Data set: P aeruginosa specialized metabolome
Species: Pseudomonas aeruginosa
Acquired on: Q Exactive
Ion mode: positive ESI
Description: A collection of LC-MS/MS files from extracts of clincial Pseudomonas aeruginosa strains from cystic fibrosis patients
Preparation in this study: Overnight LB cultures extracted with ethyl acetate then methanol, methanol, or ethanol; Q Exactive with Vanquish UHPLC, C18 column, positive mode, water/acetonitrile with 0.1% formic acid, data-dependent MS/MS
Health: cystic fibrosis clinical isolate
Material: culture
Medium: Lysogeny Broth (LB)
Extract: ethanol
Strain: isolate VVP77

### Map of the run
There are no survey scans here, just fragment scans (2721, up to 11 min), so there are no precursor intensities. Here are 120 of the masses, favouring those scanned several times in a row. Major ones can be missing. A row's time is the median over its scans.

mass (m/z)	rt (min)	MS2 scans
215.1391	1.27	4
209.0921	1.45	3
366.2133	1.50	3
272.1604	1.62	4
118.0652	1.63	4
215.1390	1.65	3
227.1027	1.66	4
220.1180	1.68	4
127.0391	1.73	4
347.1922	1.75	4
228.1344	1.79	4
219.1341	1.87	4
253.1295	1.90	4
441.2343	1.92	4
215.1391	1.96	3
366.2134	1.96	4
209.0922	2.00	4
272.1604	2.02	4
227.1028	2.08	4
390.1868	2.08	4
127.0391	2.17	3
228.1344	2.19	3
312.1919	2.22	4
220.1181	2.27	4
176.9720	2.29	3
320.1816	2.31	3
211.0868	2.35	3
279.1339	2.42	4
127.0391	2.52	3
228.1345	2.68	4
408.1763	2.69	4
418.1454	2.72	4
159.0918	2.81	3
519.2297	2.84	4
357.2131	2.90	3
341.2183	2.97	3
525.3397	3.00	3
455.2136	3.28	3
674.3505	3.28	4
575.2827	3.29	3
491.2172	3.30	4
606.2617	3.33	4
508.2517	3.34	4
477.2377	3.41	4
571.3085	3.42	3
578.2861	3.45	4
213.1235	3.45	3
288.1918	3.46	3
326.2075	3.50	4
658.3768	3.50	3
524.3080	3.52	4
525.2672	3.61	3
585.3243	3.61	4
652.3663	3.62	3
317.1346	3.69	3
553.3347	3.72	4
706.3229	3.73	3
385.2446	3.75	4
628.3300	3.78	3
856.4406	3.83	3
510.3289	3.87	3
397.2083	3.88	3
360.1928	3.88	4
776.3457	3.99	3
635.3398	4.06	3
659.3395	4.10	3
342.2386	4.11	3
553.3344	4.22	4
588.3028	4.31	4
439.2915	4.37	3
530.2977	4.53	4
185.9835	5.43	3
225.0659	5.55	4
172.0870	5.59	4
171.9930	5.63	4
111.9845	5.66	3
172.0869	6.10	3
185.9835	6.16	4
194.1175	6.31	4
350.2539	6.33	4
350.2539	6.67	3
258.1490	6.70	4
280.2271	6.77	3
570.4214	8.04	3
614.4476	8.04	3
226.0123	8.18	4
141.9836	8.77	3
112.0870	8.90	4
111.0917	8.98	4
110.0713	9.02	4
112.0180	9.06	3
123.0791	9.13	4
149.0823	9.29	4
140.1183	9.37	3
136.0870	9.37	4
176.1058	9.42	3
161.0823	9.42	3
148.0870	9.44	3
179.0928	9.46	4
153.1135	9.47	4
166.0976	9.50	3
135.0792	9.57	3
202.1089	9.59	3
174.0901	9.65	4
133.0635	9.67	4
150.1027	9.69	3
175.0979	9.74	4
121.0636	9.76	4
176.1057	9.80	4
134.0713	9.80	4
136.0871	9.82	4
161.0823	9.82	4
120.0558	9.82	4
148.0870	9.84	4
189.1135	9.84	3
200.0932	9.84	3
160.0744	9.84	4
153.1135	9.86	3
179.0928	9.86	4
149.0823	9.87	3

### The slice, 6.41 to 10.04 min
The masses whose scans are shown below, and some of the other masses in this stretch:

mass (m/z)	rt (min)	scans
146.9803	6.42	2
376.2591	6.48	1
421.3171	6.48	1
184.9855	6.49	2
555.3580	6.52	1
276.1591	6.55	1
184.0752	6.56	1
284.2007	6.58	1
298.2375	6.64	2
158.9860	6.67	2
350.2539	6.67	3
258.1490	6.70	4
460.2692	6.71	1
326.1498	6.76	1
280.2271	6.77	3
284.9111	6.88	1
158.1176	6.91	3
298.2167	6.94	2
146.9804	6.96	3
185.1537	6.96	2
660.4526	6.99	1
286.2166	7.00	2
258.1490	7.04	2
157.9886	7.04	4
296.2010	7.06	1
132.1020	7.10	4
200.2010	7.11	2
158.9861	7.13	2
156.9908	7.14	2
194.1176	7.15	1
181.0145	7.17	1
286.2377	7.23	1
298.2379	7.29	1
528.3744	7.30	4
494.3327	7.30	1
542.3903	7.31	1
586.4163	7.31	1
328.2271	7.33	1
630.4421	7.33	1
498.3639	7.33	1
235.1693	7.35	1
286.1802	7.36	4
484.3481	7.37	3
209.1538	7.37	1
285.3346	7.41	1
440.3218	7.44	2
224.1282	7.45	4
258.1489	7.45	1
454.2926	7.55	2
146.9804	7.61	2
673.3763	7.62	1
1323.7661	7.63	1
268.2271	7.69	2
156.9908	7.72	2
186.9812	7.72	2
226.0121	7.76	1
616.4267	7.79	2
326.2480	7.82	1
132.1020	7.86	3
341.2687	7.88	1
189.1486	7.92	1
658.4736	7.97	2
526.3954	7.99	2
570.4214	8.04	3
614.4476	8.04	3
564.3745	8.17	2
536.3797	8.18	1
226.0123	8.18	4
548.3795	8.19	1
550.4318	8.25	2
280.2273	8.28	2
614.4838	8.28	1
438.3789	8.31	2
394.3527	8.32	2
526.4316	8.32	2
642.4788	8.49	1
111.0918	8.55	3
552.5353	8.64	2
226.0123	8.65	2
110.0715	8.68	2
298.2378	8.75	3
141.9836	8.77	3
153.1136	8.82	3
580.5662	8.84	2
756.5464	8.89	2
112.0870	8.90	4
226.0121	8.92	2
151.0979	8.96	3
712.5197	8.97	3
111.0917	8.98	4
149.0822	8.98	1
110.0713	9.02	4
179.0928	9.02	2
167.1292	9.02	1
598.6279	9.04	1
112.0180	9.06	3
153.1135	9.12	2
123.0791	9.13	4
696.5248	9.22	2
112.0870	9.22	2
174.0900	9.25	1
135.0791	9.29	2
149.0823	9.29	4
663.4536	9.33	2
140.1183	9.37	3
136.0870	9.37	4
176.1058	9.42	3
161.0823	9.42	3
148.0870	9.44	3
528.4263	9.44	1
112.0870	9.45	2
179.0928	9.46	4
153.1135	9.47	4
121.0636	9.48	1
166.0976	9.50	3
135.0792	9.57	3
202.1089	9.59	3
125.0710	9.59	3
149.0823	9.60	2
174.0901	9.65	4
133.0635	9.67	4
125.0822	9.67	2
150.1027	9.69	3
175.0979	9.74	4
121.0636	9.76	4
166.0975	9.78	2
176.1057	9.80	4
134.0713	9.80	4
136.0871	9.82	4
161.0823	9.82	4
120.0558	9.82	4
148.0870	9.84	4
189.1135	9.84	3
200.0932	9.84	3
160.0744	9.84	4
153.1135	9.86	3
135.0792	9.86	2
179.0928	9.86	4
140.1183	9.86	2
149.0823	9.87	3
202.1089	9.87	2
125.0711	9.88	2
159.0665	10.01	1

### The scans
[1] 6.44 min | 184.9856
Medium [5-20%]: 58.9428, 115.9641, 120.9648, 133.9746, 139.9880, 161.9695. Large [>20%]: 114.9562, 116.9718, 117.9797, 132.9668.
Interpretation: Likely inorganic or metal-containing ion.

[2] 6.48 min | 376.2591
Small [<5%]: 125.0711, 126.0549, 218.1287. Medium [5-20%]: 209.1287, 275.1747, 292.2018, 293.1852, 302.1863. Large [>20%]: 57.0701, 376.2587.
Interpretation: [M+H]+ of C21H33N3O3, probably CC(C)(C)C(=O)Nc1cc(NC(=O)C(C)(C)C)cc(NC(=O)C(C)(C)C)c1. Likely class: Benzene and substituted derivatives.
Peak formulas, by exact mass:
  m/z 57.0701 C4H9+
  m/z 125.0711 C6H9N2O+
  m/z 126.0549 C6H8NO2+
  m/z 209.1287 C11H17N2O2+
  m/z 218.1287 C12H16N3O+
  m/z 275.1747 C16H23N2O2+
  m/z 292.2018 C16H26N3O2+ (C5H8O lost)
  m/z 293.1852 C16H25N2O3+ (C5H9N lost)
  m/z 302.1863 C17H24N3O2+ (C4H10O lost)
  m/z 376.2587 precursor
Structure candidates for C21H33N3O3 [M+H]+, most likely first:
  CC(C)(C)C(=O)Nc1cc(NC(=O)C(C)(C)C)cc(NC(=O)C(C)(C)C)c1, p=75%
  not listed, p=25%

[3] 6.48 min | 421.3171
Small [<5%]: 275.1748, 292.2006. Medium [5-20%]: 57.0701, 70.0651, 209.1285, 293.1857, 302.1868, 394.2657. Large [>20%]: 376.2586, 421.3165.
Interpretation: Tentative composition C23H41N4O3+.
Peak formulas, by exact mass:
  m/z 57.0701 C4H9+
  m/z 70.0651 C4H8N+
  m/z 209.1285 C11H17N2O2+
  m/z 293.1857 C16H25N2O3+
  m/z 302.1868 C19H26O3+•
  m/z 376.2586 C21H34N3O3+ (C2H7N lost)
  m/z 421.3165 precursor

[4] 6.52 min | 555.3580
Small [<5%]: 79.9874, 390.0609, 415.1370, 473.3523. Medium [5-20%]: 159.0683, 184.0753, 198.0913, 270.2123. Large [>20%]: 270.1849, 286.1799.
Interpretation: Tentative formulas, best first: C36H47N2O3+ 0.41.

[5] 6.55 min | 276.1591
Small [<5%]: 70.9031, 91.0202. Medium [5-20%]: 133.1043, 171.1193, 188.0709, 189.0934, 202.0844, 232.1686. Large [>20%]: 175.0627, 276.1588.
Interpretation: Tentative composition C16H22NO3+. Another ion of the same compound would help confirm this.
Peak formulas, by exact mass:
  m/z 175.0627 C10H9NO2+•
  m/z 188.0709 C11H10NO2+ (C5H12O lost)
  m/z 232.1686 C15H22NO+ (CO2 lost)
  m/z 276.1588 precursor

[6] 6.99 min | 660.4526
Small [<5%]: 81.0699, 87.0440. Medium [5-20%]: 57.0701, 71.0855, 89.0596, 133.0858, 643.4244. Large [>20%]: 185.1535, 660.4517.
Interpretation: [M+NH4]+ of C31H62O13, probably CCCCCCCCC(=O)OCCOCCOCCOCCOCCOCCOCCOCCOCCOCCOCCO. Likely class: Fatty Acyls.
Peak formulas, by exact mass:
  m/z 57.0701 C4H9+
  m/z 71.0855 C5H11+
  m/z 81.0699 C6H9+
  m/z 89.0596 C4H9O2+
  m/z 133.0858 C6H13O3+
  m/z 185.1535 C11H21O2+
  m/z 643.4244 C31H63O13+ (NH3 lost)
  m/z 660.4517 precursor
Structure candidates for C31H62O13 [M+NH4]+, most likely first:
  CCCCCCCCC(=O)OCCOCCOCCOCCOCCOCCOCCOCCOCCOCCOCCO, p=71%
  not listed, p=29%

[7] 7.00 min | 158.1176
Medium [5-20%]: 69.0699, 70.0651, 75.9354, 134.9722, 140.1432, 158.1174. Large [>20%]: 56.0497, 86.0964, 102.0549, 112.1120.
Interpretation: C8H16NO2+; most likely C8H15NO2 as [M+H]+. No structure assigned. Likely class: Carboxylic acids and derivatives.
Peak formulas, by exact mass:
  m/z 56.0497 C3H6N+
  m/z 69.0699 C5H9+ (C3H7NO2 lost)
  m/z 70.0651 C4H8N+ (C4H8O2 lost)
  m/z 86.0964 C5H12N+ (C3H4O2 lost)
  m/z 102.0549 C4H8NO2+ (C4H8 lost)
  m/z 112.1120 C7H14N+ (CH2O2 lost)
  m/z 158.1174 precursor

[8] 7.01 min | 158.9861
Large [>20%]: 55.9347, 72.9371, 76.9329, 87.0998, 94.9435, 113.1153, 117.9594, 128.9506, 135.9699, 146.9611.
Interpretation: Likely inorganic or metal-containing ion.

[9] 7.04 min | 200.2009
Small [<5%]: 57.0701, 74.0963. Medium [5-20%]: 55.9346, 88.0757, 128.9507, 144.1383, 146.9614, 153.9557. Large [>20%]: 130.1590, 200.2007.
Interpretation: [M+H]+ of C12H25NO; best candidate, uncertain: N,N-dibutylbutanamide, CCCCN(CCCC)C(=O)CCC.

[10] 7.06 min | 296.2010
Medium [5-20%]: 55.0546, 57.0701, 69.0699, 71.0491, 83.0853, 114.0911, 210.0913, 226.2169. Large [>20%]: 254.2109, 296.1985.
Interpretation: Tentative composition C20H26NO+. This scan alone may not settle the call. Some main peaks are unassigned, so the spectrum may be mixed.

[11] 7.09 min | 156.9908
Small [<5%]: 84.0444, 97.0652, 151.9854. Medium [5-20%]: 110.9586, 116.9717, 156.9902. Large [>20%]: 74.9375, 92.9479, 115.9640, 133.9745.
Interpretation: Likely inorganic or metal-containing ion.

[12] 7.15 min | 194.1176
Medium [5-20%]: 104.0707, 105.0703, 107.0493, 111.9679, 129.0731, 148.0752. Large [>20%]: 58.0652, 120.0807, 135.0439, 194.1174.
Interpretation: [M]+ of C11H16NO2; best candidate, uncertain: (4-carboxyphenyl)methyl-trimethylazanium, C[N+](C)(C)Cc1ccc(C(=O)O)cc1.
Peak formulas, by exact mass:
  m/z 58.0652 C3H8N+
  m/z 104.0707 C4H10NO2+ (C7H6 lost)
  m/z 105.0703 C8H9+ (C3H7NO2 lost)
  m/z 107.0493 C7H7O+ (C4H9NO lost)
  m/z 120.0807 C8H10N+ (C3H6O2 lost)
  m/z 135.0439 C8H7O2+ (C3H9N lost)
  m/z 148.0752 C9H10NO+ (C2H6O lost)
  m/z 194.1174 precursor
Structure candidates for C11H16NO2 [M]+, most likely first:
  (4-carboxyphenyl)methyl-trimethylazanium, C[N+](C)(C)Cc1ccc(C(=O)O)cc1, p=54%
  (3-carboxyphenyl)methyl-trimethylazanium, C[N+](C)(C)Cc1cccc(C(=O)O)c1, p=6%
  not listed, p=40%

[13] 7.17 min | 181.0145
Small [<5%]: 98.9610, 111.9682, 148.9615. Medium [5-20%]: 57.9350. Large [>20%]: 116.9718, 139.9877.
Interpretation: Likely inorganic or metal-containing ion.

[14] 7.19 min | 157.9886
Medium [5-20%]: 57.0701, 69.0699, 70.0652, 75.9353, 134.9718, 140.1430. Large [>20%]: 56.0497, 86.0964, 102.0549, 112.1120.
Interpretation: No confident match or formula.

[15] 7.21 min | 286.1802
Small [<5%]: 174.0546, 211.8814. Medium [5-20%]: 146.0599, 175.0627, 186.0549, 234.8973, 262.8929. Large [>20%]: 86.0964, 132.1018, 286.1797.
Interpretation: Tentative composition C18H24NO2+.
Peak formulas, by exact mass:
  m/z 86.0964 C5H12N+
  m/z 132.1018 C6H14NO2+
  m/z 146.0599 C9H8NO+
  m/z 174.0546 C10H8NO2+
  m/z 175.0627 C10H9NO2+•
  m/z 186.0549 C11H8NO2+
  m/z 286.1797 precursor
Structure candidates for C18H23NO2 [M+H]+, most likely first:
  CCCCCCCC=Cc1[nH]c2ccccc2c(=O)c1O (in silico), p=9%
  1-hydroxy-2-(non-1-en-1-yl)quinolin-4-one, CCCCCCCC=Cc1cc(=O)c2ccccc2n1O, p=5%
  3-(3-cyclohexylpropyl)-4-hydroxy-1H-quinolin-2-one, O=c1[nH]c2ccccc2c(O)c1CCCC1CCCCC1, p=4%
  not listed, p=82%

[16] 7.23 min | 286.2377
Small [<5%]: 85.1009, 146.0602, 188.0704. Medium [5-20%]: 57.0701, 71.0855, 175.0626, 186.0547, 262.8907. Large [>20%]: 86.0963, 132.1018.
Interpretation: Tentatively 2-(decanoylamino)hexanoic acid, CCCCCCCCCC(=O)NC(CCCC)C(=O)O or a related isomer (C16H31NO3, [M+H]+). Likely class: Carboxylic acids and derivatives.
Peak formulas, by exact mass:
  m/z 57.0701 C4H9+
  m/z 71.0855 C5H11+
  m/z 85.1009 C6H13+
  m/z 86.0963 C5H12N+
  m/z 132.1018 C6H14NO2+

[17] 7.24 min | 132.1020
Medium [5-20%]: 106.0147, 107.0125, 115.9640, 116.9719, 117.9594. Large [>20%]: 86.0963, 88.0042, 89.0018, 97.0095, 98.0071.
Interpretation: The ion is C6H14NO2+. May be an in-source fragment. Some main peaks are unassigned, so the spectrum may be mixed.

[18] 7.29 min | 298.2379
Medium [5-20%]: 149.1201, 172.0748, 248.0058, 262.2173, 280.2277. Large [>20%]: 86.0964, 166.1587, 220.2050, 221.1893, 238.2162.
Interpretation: C17H32NO3+; most likely C17H31NO3 as [M+H]+. No structure assigned.
Peak formulas, by exact mass:
  m/z 86.0964 C5H12N+
  m/z 149.1201 C10H15N+•
  m/z 166.1587 C11H20N+
  m/z 220.2050 C15H26N+ (C2H6O3 lost)
  m/z 221.1893 C15H25O+ (C2H7NO2 lost)
  m/z 238.2162 C15H28NO+ (C2H4O2 lost)
  m/z 262.2173 C17H28NO+ (2 H2O lost)
  m/z 280.2277 C17H30NO2+ (H2O lost)

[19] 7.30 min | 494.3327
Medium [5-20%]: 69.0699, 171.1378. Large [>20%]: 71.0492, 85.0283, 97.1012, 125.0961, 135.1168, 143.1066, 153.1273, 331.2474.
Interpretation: Tentatively CCCCCCCCCC(CC(=O)O)OC(=O)CC(CCC)OC1OC(C)C(O)C(O)C1O or a related isomer (C24H44O9, [M+NH4]+).
Peak formulas, by exact mass:
  m/z 69.0699 C5H9+
  m/z 71.0492 C4H7O+
  m/z 85.0283 C4H5O2+
  m/z 97.1012 C7H13+
  m/z 125.0961 C8H13O+
  m/z 135.1168 C10H15+
  m/z 143.1066 C8H15O2+
  m/z 153.1273 C10H17O+
  m/z 171.1378 C10H19O2+
  m/z 331.2474 C18H35O5+

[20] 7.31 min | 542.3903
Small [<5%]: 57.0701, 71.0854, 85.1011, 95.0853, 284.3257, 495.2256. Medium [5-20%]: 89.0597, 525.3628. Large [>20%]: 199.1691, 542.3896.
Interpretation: [M+NH4]+ of C26H52O10, probably CCCCCCCCCC(=O)OCCOCCOCCOCCOCCOCCOCCOCCO. Likely class: Fatty Acyls.
Peak formulas, by exact mass:
  m/z 57.0701 C4H9+
  m/z 85.1011 C6H13+
  m/z 89.0597 C4H9O2+
  m/z 199.1691 C12H23O2+
  m/z 525.3628 C26H53O10+ (NH3 lost)
  m/z 542.3896 precursor
Structure candidates for C26H52O10 [M+NH4]+, most likely first:
  CCCCCCCCCC(=O)OCCOCCOCCOCCOCCOCCOCCOCCO, p=70%
  not listed, p=30%

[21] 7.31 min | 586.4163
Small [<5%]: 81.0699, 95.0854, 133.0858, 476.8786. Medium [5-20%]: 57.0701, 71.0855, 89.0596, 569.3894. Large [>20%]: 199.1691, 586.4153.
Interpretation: [M+NH4]+ of C28H56O11, probably CCCCCCCCCC(=O)OCCOCCOCCOCCOCCOCCOCCOCCOCCO. Likely class: Fatty Acyls.
Peak formulas, by exact mass:
  m/z 57.0701 C4H9+
  m/z 71.0855 C5H11+
  m/z 89.0596 C4H9O2+
  m/z 199.1691 C12H23O2+
  m/z 569.3894 C28H57O11+ (NH3 lost)
  m/z 586.4153 precursor
Structure candidates for C28H56O11 [M+NH4]+, most likely first:
  CCCCCCCCCC(=O)OCCOCCOCCOCCOCCOCCOCCOCCOCCO, p=70%
  not listed, p=30%

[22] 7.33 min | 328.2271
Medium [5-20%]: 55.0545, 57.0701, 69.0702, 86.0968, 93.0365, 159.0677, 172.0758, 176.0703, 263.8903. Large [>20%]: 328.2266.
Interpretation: Tentative composition C21H30NO2+.
Peak formulas, by exact mass:
  m/z 55.0545 C4H7+
  m/z 57.0701 C4H9+
  m/z 69.0702 C5H9+
  m/z 86.0968 C5H12N+
  m/z 159.0677 C10H9NO+•
  m/z 172.0758 C11H10NO+
  m/z 176.0703 C10H10NO2+
  m/z 328.2266 precursor

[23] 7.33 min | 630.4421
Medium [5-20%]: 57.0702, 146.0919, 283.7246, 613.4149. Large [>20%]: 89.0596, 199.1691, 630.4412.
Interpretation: [M+NH4]+ of C30H60O12, probably CCCCCCCCCC(=O)OCCOCCOCCOCCOCCOCCOCCOCCOCCOCCO. Likely class: Fatty Acyls.
Peak formulas, by exact mass:
  m/z 57.0702 C4H9+
  m/z 89.0596 C4H9O2+
  m/z 199.1691 C12H23O2+
  m/z 613.4149 C30H61O12+ (NH3 lost)
  m/z 630.4412 precursor
Structure candidates for C30H60O12 [M+NH4]+, most likely first:
  CCCCCCCCCC(=O)OCCOCCOCCOCCOCCOCCOCCOCCOCCOCCO, p=73%
  not listed, p=27%

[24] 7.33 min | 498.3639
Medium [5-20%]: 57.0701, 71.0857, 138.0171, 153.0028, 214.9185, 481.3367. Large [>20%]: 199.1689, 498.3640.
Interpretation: [M+NH4]+ of C24H48O9; best candidate, uncertain: CCCCCCCCCC(=O)OCCOCCOCCOCCOCCOCCOCCO. Likely class: Fatty Acyls.
Peak formulas, by exact mass:
  m/z 57.0701 C4H9+
  m/z 71.0857 C5H11+
  m/z 199.1689 C12H23O2+
  m/z 481.3367 C24H49O9+ (NH3 lost)
  m/z 498.3640 precursor
Structure candidates for C24H48O9 [M+NH4]+, most likely first:
  CCCCCCCCCC(=O)OCCOCCOCCOCCOCCOCCOCCO, p=60%
  not listed, p=40%

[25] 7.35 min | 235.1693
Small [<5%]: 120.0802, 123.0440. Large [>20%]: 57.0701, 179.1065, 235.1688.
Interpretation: [M+H]+ of C15H22O2, probably 3,5-Ditert-butyl-4-hydroxybenzaldehyde, CC(C)(C)c1cc(C=O)cc(C(C)(C)C)c1O.
Peak formulas, by exact mass:
  m/z 57.0701 C4H9+
  m/z 123.0440 C7H7O2+
  m/z 179.1065 C11H15O2+ (C4H8 lost)
  m/z 235.1688 precursor
Structure candidates for C15H22O2 [M+H]+, most likely first:
  3,5-Ditert-butyl-4-hydroxybenzaldehyde, CC(C)(C)c1cc(C=O)cc(C(C)(C)C)c1O, p=88%
  3,5-Di-tert-butylsalicylaldehyde, CC(C)(C)c1cc(C=O)c(O)c(C(C)(C)C)c1, p=6%
  not listed, p=6%

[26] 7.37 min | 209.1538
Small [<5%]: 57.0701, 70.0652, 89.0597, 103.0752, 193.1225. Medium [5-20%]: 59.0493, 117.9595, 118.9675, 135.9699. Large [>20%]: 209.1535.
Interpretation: Low-mass fragments fit 103.0752 C5H11O2+, 89.0597 C4H9O2+, 59.0493 C3H7O+, 57.0701 C4H9+.

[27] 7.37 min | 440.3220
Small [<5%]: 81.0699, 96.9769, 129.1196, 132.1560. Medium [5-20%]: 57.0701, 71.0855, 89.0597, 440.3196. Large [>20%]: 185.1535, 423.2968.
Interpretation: [M+NH4]+ of C21H42O8; best candidate, uncertain: CCCCCCCCC(=O)OCCOCCOCCOCCOCCOCCO. Likely class: Fatty Acyls.
Peak formulas, by exact mass:
  m/z 57.0701 C4H9+
  m/z 71.0855 C5H11+
  m/z 89.0597 C4H9O2+
  m/z 185.1535 C11H21O2+
  m/z 440.3196 precursor
Structure candidates for C21H42O8 [M+NH4]+, most likely first:
  CCCCCCCCC(=O)OCCOCCOCCOCCOCCOCCO, p=65%
  CC(CC(=O)OCCOCCOCCOCCOCCOCCO)CC(C)(C)C, p=5%
  not listed, p=30%

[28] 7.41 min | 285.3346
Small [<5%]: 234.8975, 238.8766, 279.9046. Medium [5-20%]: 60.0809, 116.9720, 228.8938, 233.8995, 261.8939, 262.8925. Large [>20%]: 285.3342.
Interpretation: Likely inorganic or metal-containing ion. This scan alone may not settle the call.

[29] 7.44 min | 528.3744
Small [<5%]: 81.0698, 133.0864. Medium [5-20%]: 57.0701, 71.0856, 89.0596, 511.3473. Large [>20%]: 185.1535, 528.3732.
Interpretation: [M+NH4]+ of C25H50O10; best candidate, uncertain: CCCCCCCCC(=O)OCCOCCOCCOCCOCCOCCOCCOCCO. Likely class: Fatty Acyls.
Peak formulas, by exact mass:
  m/z 57.0701 C4H9+
  m/z 71.0856 C5H11+
  m/z 89.0596 C4H9O2+
  m/z 185.1535 C11H21O2+
  m/z 511.3473 C25H51O10+ (NH3 lost)
  m/z 528.3732 precursor
Structure candidates for C25H50O10 [M+NH4]+, most likely first:
  CCCCCCCCC(=O)OCCOCCOCCOCCOCCOCCOCCOCCO, p=66%
  not listed, p=34%

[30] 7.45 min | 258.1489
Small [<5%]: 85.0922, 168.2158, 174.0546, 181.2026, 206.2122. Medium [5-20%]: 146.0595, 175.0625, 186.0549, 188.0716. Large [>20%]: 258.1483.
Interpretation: Tentative composition C16H20NO2+. The call may need more than this one scan.
Peak formulas, by exact mass:
  m/z 146.0595 C9H8NO+
  m/z 174.0546 C10H8NO2+ (C6H12 lost)
  m/z 175.0625 C10H9NO2+•
  m/z 186.0549 C11H8NO2+ (C5H12 lost)
  m/z 258.1483 precursor

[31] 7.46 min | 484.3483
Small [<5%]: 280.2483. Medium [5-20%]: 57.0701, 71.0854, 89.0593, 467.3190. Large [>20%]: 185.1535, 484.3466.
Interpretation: [M+NH4]+ of C23H46O9, probably CCCCCCCCC(=O)OCCOCCOCCOCCOCCOCCOCCO. Likely class: Fatty Acyls.
Peak formulas, by exact mass:
  m/z 57.0701 C4H9+
  m/z 71.0854 C5H11+
  m/z 89.0593 C4H9O2+
  m/z 185.1535 C11H21O2+
  m/z 484.3466 precursor
Structure candidates for C23H46O9 [M+NH4]+, most likely first:
  CCCCCCCCC(=O)OCCOCCOCCOCCOCCOCCOCCO, p=72%
  not listed, p=28%

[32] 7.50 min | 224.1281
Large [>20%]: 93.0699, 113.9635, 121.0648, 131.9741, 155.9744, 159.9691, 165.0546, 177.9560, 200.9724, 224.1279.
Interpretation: The ion is C12H18NO3+. This scan alone may not settle the call. Some main peaks are unassigned, so the spectrum may be mixed.

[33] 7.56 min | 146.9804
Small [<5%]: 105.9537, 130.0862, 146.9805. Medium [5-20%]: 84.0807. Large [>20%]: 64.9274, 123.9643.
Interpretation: Likely inorganic or metal-containing ion.

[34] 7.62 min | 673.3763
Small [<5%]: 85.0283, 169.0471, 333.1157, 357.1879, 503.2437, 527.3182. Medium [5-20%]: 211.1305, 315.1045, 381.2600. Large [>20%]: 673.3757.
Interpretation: Tentatively Rha-Rha-C10-C10, CCCCCCCC(CC(=O)O)OC(=O)CC(CCCCCCC)OC1OC(C)C(O)C(O)C1OC1OC(C)C(O)C(O)C1O or a related isomer (C32H58O13, [M+Na]+). Likely class: Fatty Acyls.
Peak formulas, by exact mass:
  m/z 85.0283 C4H5O2+
  m/z 169.0471 C6H10NaO4+
  m/z 211.1305 C10H20NaO3+
  m/z 315.1045 C12H20NaO8+
  m/z 333.1157 C12H22NaO9+
  m/z 357.1879 C16H30NaO7+
  m/z 381.2600 C20H38NaO5+
  m/z 527.3182 C26H48NaO9+
  m/z 673.3757 precursor

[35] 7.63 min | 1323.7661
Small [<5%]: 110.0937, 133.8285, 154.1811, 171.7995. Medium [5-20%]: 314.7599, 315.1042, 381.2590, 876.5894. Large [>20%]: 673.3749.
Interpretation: Elutes with scan 34, and the two masses fit one molecule, C32H58O13, as [M+Na]+ there and [2M+Na]+ here. So this ion is probably C64H116NaO26+.

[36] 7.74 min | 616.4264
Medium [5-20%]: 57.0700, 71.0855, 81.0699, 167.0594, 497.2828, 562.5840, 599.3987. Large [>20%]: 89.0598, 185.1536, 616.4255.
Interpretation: [M+NH4]+ of C29H58O12; best candidate, uncertain: CCCCCCCCC(=O)OCCOCCOCCOCCOCCOCCOCCOCCOCCOCCO. Likely class: Fatty Acyls.
Peak formulas, by exact mass:
  m/z 57.0700 C4H9+
  m/z 71.0855 C5H11+
  m/z 81.0699 C6H9+
  m/z 89.0598 C4H9O2+
  m/z 185.1536 C11H21O2+
  m/z 599.3987 C29H59O12+ (NH3 lost)
  m/z 616.4255 precursor
Structure candidates for C29H58O12 [M+NH4]+, most likely first:
  CCCCCCCCC(=O)OCCOCCOCCOCCOCCOCCOCCOCCOCCOCCO, p=67%
  not listed, p=33%

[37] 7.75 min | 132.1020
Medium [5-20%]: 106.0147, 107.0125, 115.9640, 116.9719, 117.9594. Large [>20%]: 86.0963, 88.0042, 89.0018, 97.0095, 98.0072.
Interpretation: The ion is C6H14NO2+. May be an in-source fragment. Some main peaks are unassigned, so the spectrum may be mixed.

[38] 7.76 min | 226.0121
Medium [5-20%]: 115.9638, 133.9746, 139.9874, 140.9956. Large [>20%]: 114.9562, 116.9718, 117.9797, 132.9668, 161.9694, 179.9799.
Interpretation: Likely inorganic or metal-containing ion.

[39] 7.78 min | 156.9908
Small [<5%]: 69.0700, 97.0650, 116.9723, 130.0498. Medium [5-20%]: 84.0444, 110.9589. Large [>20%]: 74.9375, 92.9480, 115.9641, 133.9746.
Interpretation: Likely inorganic or metal-containing ion.

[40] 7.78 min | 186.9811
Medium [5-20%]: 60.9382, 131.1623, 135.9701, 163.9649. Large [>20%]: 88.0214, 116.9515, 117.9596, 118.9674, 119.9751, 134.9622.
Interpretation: Likely inorganic or metal-containing ion.

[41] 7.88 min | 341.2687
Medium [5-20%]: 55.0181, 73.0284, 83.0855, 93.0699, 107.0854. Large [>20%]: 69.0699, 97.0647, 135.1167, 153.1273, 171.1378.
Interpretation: The ion is C20H37O4+.
Peak formulas, by exact mass:
  m/z 55.0181 C3H3O+
  m/z 69.0699 C5H9+
  m/z 73.0284 C3H5O2+
  m/z 83.0855 C6H11+
  m/z 93.0699 C7H9+
  m/z 97.0647 C6H9O+
  m/z 107.0854 C8H11+
  m/z 135.1167 C10H15+
  m/z 153.1273 C10H17O+
  m/z 171.1378 C10H19O2+

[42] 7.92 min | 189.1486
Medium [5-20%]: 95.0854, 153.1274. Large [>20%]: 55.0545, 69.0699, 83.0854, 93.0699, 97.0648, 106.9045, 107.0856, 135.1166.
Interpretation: The ion is C10H21O3+.
Peak formulas, by exact mass:
  m/z 55.0545 C4H7+
  m/z 69.0699 C5H9+
  m/z 83.0854 C6H11+
  m/z 93.0699 C7H9+
  m/z 95.0854 C7H11+
  m/z 97.0648 C6H9O+
  m/z 107.0856 C8H11+
  m/z 135.1166 C10H15+ (3 H2O lost)
  m/z 153.1274 C10H17O+ (2 H2O lost)

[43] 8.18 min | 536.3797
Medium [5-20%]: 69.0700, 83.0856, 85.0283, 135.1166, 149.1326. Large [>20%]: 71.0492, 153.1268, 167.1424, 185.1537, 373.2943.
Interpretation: C27H54NO9+; most likely C27H50O9 as [M+NH4]+. No structure assigned.
Peak formulas, by exact mass:
  m/z 69.0700 C5H9+
  m/z 71.0492 C4H7O+
  m/z 83.0856 C6H11+
  m/z 85.0283 C4H5O2+
  m/z 135.1166 C10H15+
  m/z 149.1326 C11H17+
  m/z 153.1268 C10H17O+
  m/z 167.1424 C11H19O+
  m/z 185.1537 C11H21O2+
  m/z 373.2943 C21H41O5+
Structure candidates for C27H50O9 [M+NH4]+, most likely first:
  CCCCCCCCC(CC(=O)OC(CCCCCCC)CC(=O)O)OC1OC(C)C(O)C(O)C1O, p=7%
  CCCCCCCCC(CC(=O)O)OC(=O)CC(CCCCCCC)OC1OC(C)C(O)C(O)C1O (in silico), p=3%
  not listed, p=90%

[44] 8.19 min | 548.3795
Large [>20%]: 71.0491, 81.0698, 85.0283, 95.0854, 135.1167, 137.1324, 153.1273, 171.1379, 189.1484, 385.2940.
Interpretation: The ion is C28H54NO9+. Likely class: Fatty Acyls.
Peak formulas, by exact mass:
  m/z 71.0491 C4H7O+
  m/z 81.0698 C6H9+
  m/z 85.0283 C4H5O2+
  m/z 95.0854 C7H11+
  m/z 135.1167 C10H15+
  m/z 137.1324 C10H17+
  m/z 153.1273 C10H17O+
  m/z 171.1379 C10H19O2+
  m/z 189.1484 C10H21O3+
  m/z 385.2940 C22H41O5+

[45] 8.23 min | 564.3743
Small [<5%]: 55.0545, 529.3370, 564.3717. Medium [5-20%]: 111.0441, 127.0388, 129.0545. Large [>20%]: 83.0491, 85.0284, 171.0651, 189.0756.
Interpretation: C28H54NO10+; most likely C28H50O10 as [M+NH4]+. No structure assigned. This scan alone may not settle the call.
Peak formulas, by exact mass:
  m/z 83.0491 C5H7O+
  m/z 85.0284 C4H5O2+
  m/z 111.0441 C6H7O2+
  m/z 127.0388 C6H7O3+
  m/z 129.0545 C6H9O3+
  m/z 171.0651 C8H11O4+
  m/z 189.0756 C8H13O5+
  m/z 564.3717 precursor
Structure candidates for C28H50O10 [M+NH4]+, most likely first:
  CCCCCCCC(CC(=O)O)OC(=O)CC(CCCCCCC)OC1OC(C)C(O)C(OC(C)=O)C1O (in silico), p=14%
  not listed, p=86%

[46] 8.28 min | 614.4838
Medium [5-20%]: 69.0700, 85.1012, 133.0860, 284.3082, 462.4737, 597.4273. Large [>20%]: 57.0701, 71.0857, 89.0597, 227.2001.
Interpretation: C31H68NO10+; most likely C31H64O10 as [M+NH4]+. No structure assigned. Likely class: Organooxygen compounds.
Peak formulas, by exact mass:
  m/z 57.0701 C4H9+
  m/z 69.0700 C5H9+
  m/z 71.0857 C5H11+
  m/z 85.1012 C6H13+
  m/z 89.0597 C4H9O2+
  m/z 133.0860 C6H13O3+
  m/z 227.2001 C14H27O2+
Structure candidates for C31H64O10 [M+NH4]+, most likely first:
  CCCCCCCCCCCCCOCCOCCOCCOCCOCCOCCOCCOCCOCCO, p=25%
  CC(C)CCCCCCCCCCOCCOCCOCCOCCOCCOCCOCCOCCOCCO, p=7%
  not listed, p=68%

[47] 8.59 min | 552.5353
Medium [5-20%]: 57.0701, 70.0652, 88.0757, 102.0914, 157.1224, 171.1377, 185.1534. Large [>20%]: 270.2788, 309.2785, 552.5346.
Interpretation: Tentative composition C35H70NO3+.
Peak formulas, by exact mass:
  m/z 57.0701 C4H9+
  m/z 70.0652 C4H8N+
  m/z 88.0757 C4H10NO+
  m/z 102.0914 C5H12NO+
  m/z 157.1224 C9H17O2+
  m/z 171.1377 C10H19O2+
  m/z 185.1534 C11H21O2+
  m/z 270.2788 C17H36NO+
  m/z 309.2785 C20H37O2+
  m/z 552.5346 precursor

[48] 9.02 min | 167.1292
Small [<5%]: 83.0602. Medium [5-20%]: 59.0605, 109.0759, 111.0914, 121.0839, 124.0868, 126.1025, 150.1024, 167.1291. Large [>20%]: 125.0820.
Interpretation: C8H15N4+; most likely C8H14N4 as [M+H]+. No structure assigned.
Peak formulas, by exact mass:
  m/z 59.0605 C2H7N2+
  m/z 83.0602 C4H7N2+ (C4H8N2 lost)
  m/z 109.0759 C6H9N2+ (C2H6N2 lost)
  m/z 111.0914 C6H11N2+ (C2H4N2 lost)
  m/z 124.0868 C6H10N3+ (C2H5N lost)
  m/z 125.0820 C5H9N4+ (C3H6 lost)
  m/z 126.1025 C6H12N3+ (C2H3N lost)
  m/z 150.1024 C8H12N3+ (NH3 lost)
  m/z 167.1291 precursor

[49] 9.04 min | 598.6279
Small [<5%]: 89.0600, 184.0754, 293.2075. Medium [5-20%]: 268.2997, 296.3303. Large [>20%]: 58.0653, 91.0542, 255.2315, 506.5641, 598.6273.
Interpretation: C42H80N+; most likely C42H80N as [M]+. No structure assigned. Likely class: Benzene and substituted derivatives.
Peak formulas, by exact mass:
  m/z 58.0653 C3H8N+
  m/z 91.0542 C7H7+
  m/z 268.2997 C18H38N+
  m/z 296.3303 C20H42N+
  m/z 506.5641 C35H72N+ (C7H8 lost)
  m/z 598.6273 precursor
Structure candidates for C42H80N [M]+, most likely first:
  CCCCCCCCCCCCCCCCCC[N+](C)(CCCCCCCCCCCCCCCC)Cc1ccccc1 (in silico), p=19%
  benzyl-di(heptadecyl)-methylazanium, CCCCCCCCCCCCCCCCC[N+](C)(CCCCCCCCCCCCCCCCC)Cc1ccccc1, p=7%
  not listed, p=74%

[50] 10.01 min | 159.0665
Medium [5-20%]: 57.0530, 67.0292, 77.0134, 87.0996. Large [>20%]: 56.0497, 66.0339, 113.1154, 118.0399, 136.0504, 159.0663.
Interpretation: The ion is C8H7N4+.
Peak formulas, by exact mass:
  m/z 66.0339 C4H4N+ (C4H3N3 lost)
  m/z 67.0292 C3H3N2+ (C5H4N2 lost)
  m/z 77.0134 C4HN2+ (C4H6N2 lost)
  m/z 118.0399 C6H4N3+ (C2H3N lost)
  m/z 159.0663 precursor

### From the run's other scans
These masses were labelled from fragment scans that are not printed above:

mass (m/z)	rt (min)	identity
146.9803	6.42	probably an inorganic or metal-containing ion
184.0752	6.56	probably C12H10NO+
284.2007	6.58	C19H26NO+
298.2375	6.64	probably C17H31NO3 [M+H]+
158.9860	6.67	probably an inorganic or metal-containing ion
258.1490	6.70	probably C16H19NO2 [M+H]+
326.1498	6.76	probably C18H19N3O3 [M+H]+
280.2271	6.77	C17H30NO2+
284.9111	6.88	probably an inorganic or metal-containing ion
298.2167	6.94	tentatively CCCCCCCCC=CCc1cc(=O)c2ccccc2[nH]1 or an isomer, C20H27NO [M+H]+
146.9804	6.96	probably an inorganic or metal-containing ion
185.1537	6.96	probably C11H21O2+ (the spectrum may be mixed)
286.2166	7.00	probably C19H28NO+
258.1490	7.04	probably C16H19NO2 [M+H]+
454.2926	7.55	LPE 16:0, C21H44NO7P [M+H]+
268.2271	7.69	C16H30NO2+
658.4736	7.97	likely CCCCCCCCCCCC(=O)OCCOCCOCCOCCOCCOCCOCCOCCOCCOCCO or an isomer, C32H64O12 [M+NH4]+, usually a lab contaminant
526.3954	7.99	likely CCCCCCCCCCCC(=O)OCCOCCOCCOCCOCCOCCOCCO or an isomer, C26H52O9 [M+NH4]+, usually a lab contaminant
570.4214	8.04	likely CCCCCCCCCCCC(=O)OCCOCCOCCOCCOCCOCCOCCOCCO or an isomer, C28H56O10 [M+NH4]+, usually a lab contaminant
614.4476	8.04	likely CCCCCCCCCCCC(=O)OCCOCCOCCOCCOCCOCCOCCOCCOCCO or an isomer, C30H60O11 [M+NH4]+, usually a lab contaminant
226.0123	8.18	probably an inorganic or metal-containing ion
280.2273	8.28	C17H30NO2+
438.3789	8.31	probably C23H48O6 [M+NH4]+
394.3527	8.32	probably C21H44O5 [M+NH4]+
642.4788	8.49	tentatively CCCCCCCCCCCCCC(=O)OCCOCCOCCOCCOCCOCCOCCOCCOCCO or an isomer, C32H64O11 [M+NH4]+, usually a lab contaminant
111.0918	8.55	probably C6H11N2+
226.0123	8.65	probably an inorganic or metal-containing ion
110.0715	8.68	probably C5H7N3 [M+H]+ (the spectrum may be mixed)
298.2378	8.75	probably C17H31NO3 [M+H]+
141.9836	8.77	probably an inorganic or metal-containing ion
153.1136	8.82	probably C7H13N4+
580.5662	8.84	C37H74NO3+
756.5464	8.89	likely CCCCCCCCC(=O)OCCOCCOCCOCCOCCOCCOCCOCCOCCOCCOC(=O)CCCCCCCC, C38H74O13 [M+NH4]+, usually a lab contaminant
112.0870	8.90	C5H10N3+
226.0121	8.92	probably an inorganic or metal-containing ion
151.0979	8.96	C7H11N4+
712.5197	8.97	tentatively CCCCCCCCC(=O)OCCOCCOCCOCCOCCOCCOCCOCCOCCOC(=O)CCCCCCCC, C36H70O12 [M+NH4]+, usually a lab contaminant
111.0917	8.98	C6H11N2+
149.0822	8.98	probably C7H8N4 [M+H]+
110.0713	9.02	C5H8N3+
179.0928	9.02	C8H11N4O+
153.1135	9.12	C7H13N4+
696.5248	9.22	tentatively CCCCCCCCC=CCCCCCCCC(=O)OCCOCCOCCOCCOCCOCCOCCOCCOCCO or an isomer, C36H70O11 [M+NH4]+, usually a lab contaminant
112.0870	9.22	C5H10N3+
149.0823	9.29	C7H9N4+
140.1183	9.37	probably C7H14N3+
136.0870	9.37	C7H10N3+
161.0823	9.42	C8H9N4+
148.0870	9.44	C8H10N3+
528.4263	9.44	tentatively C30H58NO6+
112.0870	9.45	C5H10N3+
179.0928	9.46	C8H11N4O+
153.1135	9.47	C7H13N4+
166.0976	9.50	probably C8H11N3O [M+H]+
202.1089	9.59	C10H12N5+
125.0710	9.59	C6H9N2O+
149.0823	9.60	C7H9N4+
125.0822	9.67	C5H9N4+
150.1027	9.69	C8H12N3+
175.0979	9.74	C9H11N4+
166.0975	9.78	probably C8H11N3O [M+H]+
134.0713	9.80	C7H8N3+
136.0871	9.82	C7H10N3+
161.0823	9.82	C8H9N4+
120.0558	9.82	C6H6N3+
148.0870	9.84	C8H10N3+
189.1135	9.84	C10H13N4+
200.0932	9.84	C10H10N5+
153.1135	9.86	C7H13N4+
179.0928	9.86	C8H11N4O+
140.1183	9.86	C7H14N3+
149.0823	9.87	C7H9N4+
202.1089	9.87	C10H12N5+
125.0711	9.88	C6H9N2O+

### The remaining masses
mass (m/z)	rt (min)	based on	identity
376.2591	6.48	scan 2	likely CC(C)(C)C(=O)Nc1cc(NC(=O)C(C)(C)C)cc(NC(=O)C(C)(C)C)c1, C21H33N3O3 [M+H]+, usually a lab contaminant
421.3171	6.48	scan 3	tentatively C23H41N4O3+
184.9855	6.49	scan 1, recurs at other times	probably an inorganic or metal-containing ion (perhaps background, or a peak's tail)
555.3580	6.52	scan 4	unassigned
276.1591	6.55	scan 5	tentatively C16H22NO3+
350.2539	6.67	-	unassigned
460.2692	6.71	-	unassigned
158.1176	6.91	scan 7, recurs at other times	probably C8H15NO2 [M+H]+ (perhaps background, or a peak's tail)
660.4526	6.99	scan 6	likely CCCCCCCCC(=O)OCCOCCOCCOCCOCCOCCOCCOCCOCCOCCOCCO, C31H62O13 [M+NH4]+, usually a lab contaminant
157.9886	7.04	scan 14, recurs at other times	unassigned (perhaps background, or a peak's tail)
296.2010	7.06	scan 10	tentatively C20H26NO+ (the spectrum may be mixed)
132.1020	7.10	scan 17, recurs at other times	probably C6H14NO2+ (the spectrum may be mixed) (perhaps background, or a peak's tail)
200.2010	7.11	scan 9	tentatively N,N-dibutylbutanamide, C12H25NO [M+H]+, usually a lab contaminant
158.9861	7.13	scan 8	probably an inorganic or metal-containing ion
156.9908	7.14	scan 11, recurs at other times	probably an inorganic or metal-containing ion (perhaps background, or a peak's tail)
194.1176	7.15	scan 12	tentatively (4-carboxyphenyl)methyl-trimethylazanium, C11H16NO2 [M]+, usually a lab contaminant
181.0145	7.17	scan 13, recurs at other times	probably an inorganic or metal-containing ion (perhaps background, or a peak's tail)
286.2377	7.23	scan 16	tentatively 2-(decanoylamino)hexanoic acid or an isomer, C16H31NO3 [M+H]+
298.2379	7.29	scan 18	probably C17H31NO3 [M+H]+
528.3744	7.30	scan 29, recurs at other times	tentatively CCCCCCCCC(=O)OCCOCCOCCOCCOCCOCCOCCOCCO, C25H50O10 [M+NH4]+, usually a lab contaminant (perhaps background, or a peak's tail)
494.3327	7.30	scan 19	tentatively CCCCCCCCCC(CC(=O)O)OC(=O)CC(CCC)OC1OC(C)C(O)C(O)C1O or an isomer, C24H44O9 [M+NH4]+
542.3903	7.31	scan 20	likely CCCCCCCCCC(=O)OCCOCCOCCOCCOCCOCCOCCOCCO, C26H52O10 [M+NH4]+, usually a lab contaminant
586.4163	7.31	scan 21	likely CCCCCCCCCC(=O)OCCOCCOCCOCCOCCOCCOCCOCCOCCO, C28H56O11 [M+NH4]+, usually a lab contaminant
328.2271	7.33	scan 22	tentatively C21H30NO2+
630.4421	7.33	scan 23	likely CCCCCCCCCC(=O)OCCOCCOCCOCCOCCOCCOCCOCCOCCOCCO, C30H60O12 [M+NH4]+, usually a lab contaminant
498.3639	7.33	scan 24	tentatively CCCCCCCCCC(=O)OCCOCCOCCOCCOCCOCCOCCO, C24H48O9 [M+NH4]+, usually a lab contaminant
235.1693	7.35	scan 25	likely 3,5-Ditert-butyl-4-hydroxybenzaldehyde, C15H22O2 [M+H]+, usually a lab contaminant
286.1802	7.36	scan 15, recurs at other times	tentatively C18H24NO2+ (perhaps background, or a peak's tail)
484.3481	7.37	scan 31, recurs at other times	likely CCCCCCCCC(=O)OCCOCCOCCOCCOCCOCCOCCO, C23H46O9 [M+NH4]+, usually a lab contaminant (perhaps background, or a peak's tail)
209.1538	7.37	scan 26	unassigned
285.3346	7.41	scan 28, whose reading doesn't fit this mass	unassigned
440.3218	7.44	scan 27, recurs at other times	tentatively CCCCCCCCC(=O)OCCOCCOCCOCCOCCOCCO, C21H42O8 [M+NH4]+, usually a lab contaminant (perhaps background, or a peak's tail)
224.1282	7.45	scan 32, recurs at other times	probably C12H18NO3+ (the spectrum may be mixed) (perhaps background, or a peak's tail)
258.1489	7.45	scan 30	tentatively C16H20NO2+
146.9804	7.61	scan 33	probably an inorganic or metal-containing ion
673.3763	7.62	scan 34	tentatively Rha-Rha-C10-C10 or an isomer, C32H58O13 [M+Na]+
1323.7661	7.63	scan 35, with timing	probably [2M+Na]+ of the molecule that gives 673.3763 (tentatively Rha-Rha-C10-C10 or an isomer)
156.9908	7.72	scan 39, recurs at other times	probably an inorganic or metal-containing ion (perhaps background, or a peak's tail)
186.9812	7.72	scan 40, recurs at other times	probably an inorganic or metal-containing ion (perhaps background, or a peak's tail)
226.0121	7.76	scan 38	probably an inorganic or metal-containing ion
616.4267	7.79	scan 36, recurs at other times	tentatively CCCCCCCCC(=O)OCCOCCOCCOCCOCCOCCOCCOCCOCCOCCO, C29H58O12 [M+NH4]+, usually a lab contaminant (perhaps background, or a peak's tail)
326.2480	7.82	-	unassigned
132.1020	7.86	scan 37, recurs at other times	probably C6H14NO2+ (the spectrum may be mixed) (perhaps background, or a peak's tail)
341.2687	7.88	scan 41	C20H37O4+
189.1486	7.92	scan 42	C10H21O3+
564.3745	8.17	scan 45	probably C28H50O10 [M+NH4]+
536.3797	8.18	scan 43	probably C27H50O9 [M+NH4]+
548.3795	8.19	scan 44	C28H54NO9+
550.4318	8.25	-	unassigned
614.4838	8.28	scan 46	probably C31H64O10 [M+NH4]+
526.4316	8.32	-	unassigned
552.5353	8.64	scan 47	tentatively C35H70NO3+
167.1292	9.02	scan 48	probably C8H14N4 [M+H]+
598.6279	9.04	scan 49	probably C42H80N [M]+
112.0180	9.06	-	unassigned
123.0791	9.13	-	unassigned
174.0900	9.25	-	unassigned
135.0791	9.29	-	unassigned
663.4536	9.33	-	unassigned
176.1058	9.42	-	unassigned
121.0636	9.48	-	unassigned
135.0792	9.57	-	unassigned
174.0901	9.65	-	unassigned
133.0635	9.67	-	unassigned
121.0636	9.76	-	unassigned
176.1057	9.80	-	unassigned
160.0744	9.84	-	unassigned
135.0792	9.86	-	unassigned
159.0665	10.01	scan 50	C8H7N4+

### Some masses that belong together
- At 7.62 min, 2 masses probably come from one molecule, tentatively Rha-Rha-C10-C10 or an isomer (C32H58O13): 673.3763 [M+Na]+ and 1323.7661 [2M+Na]+.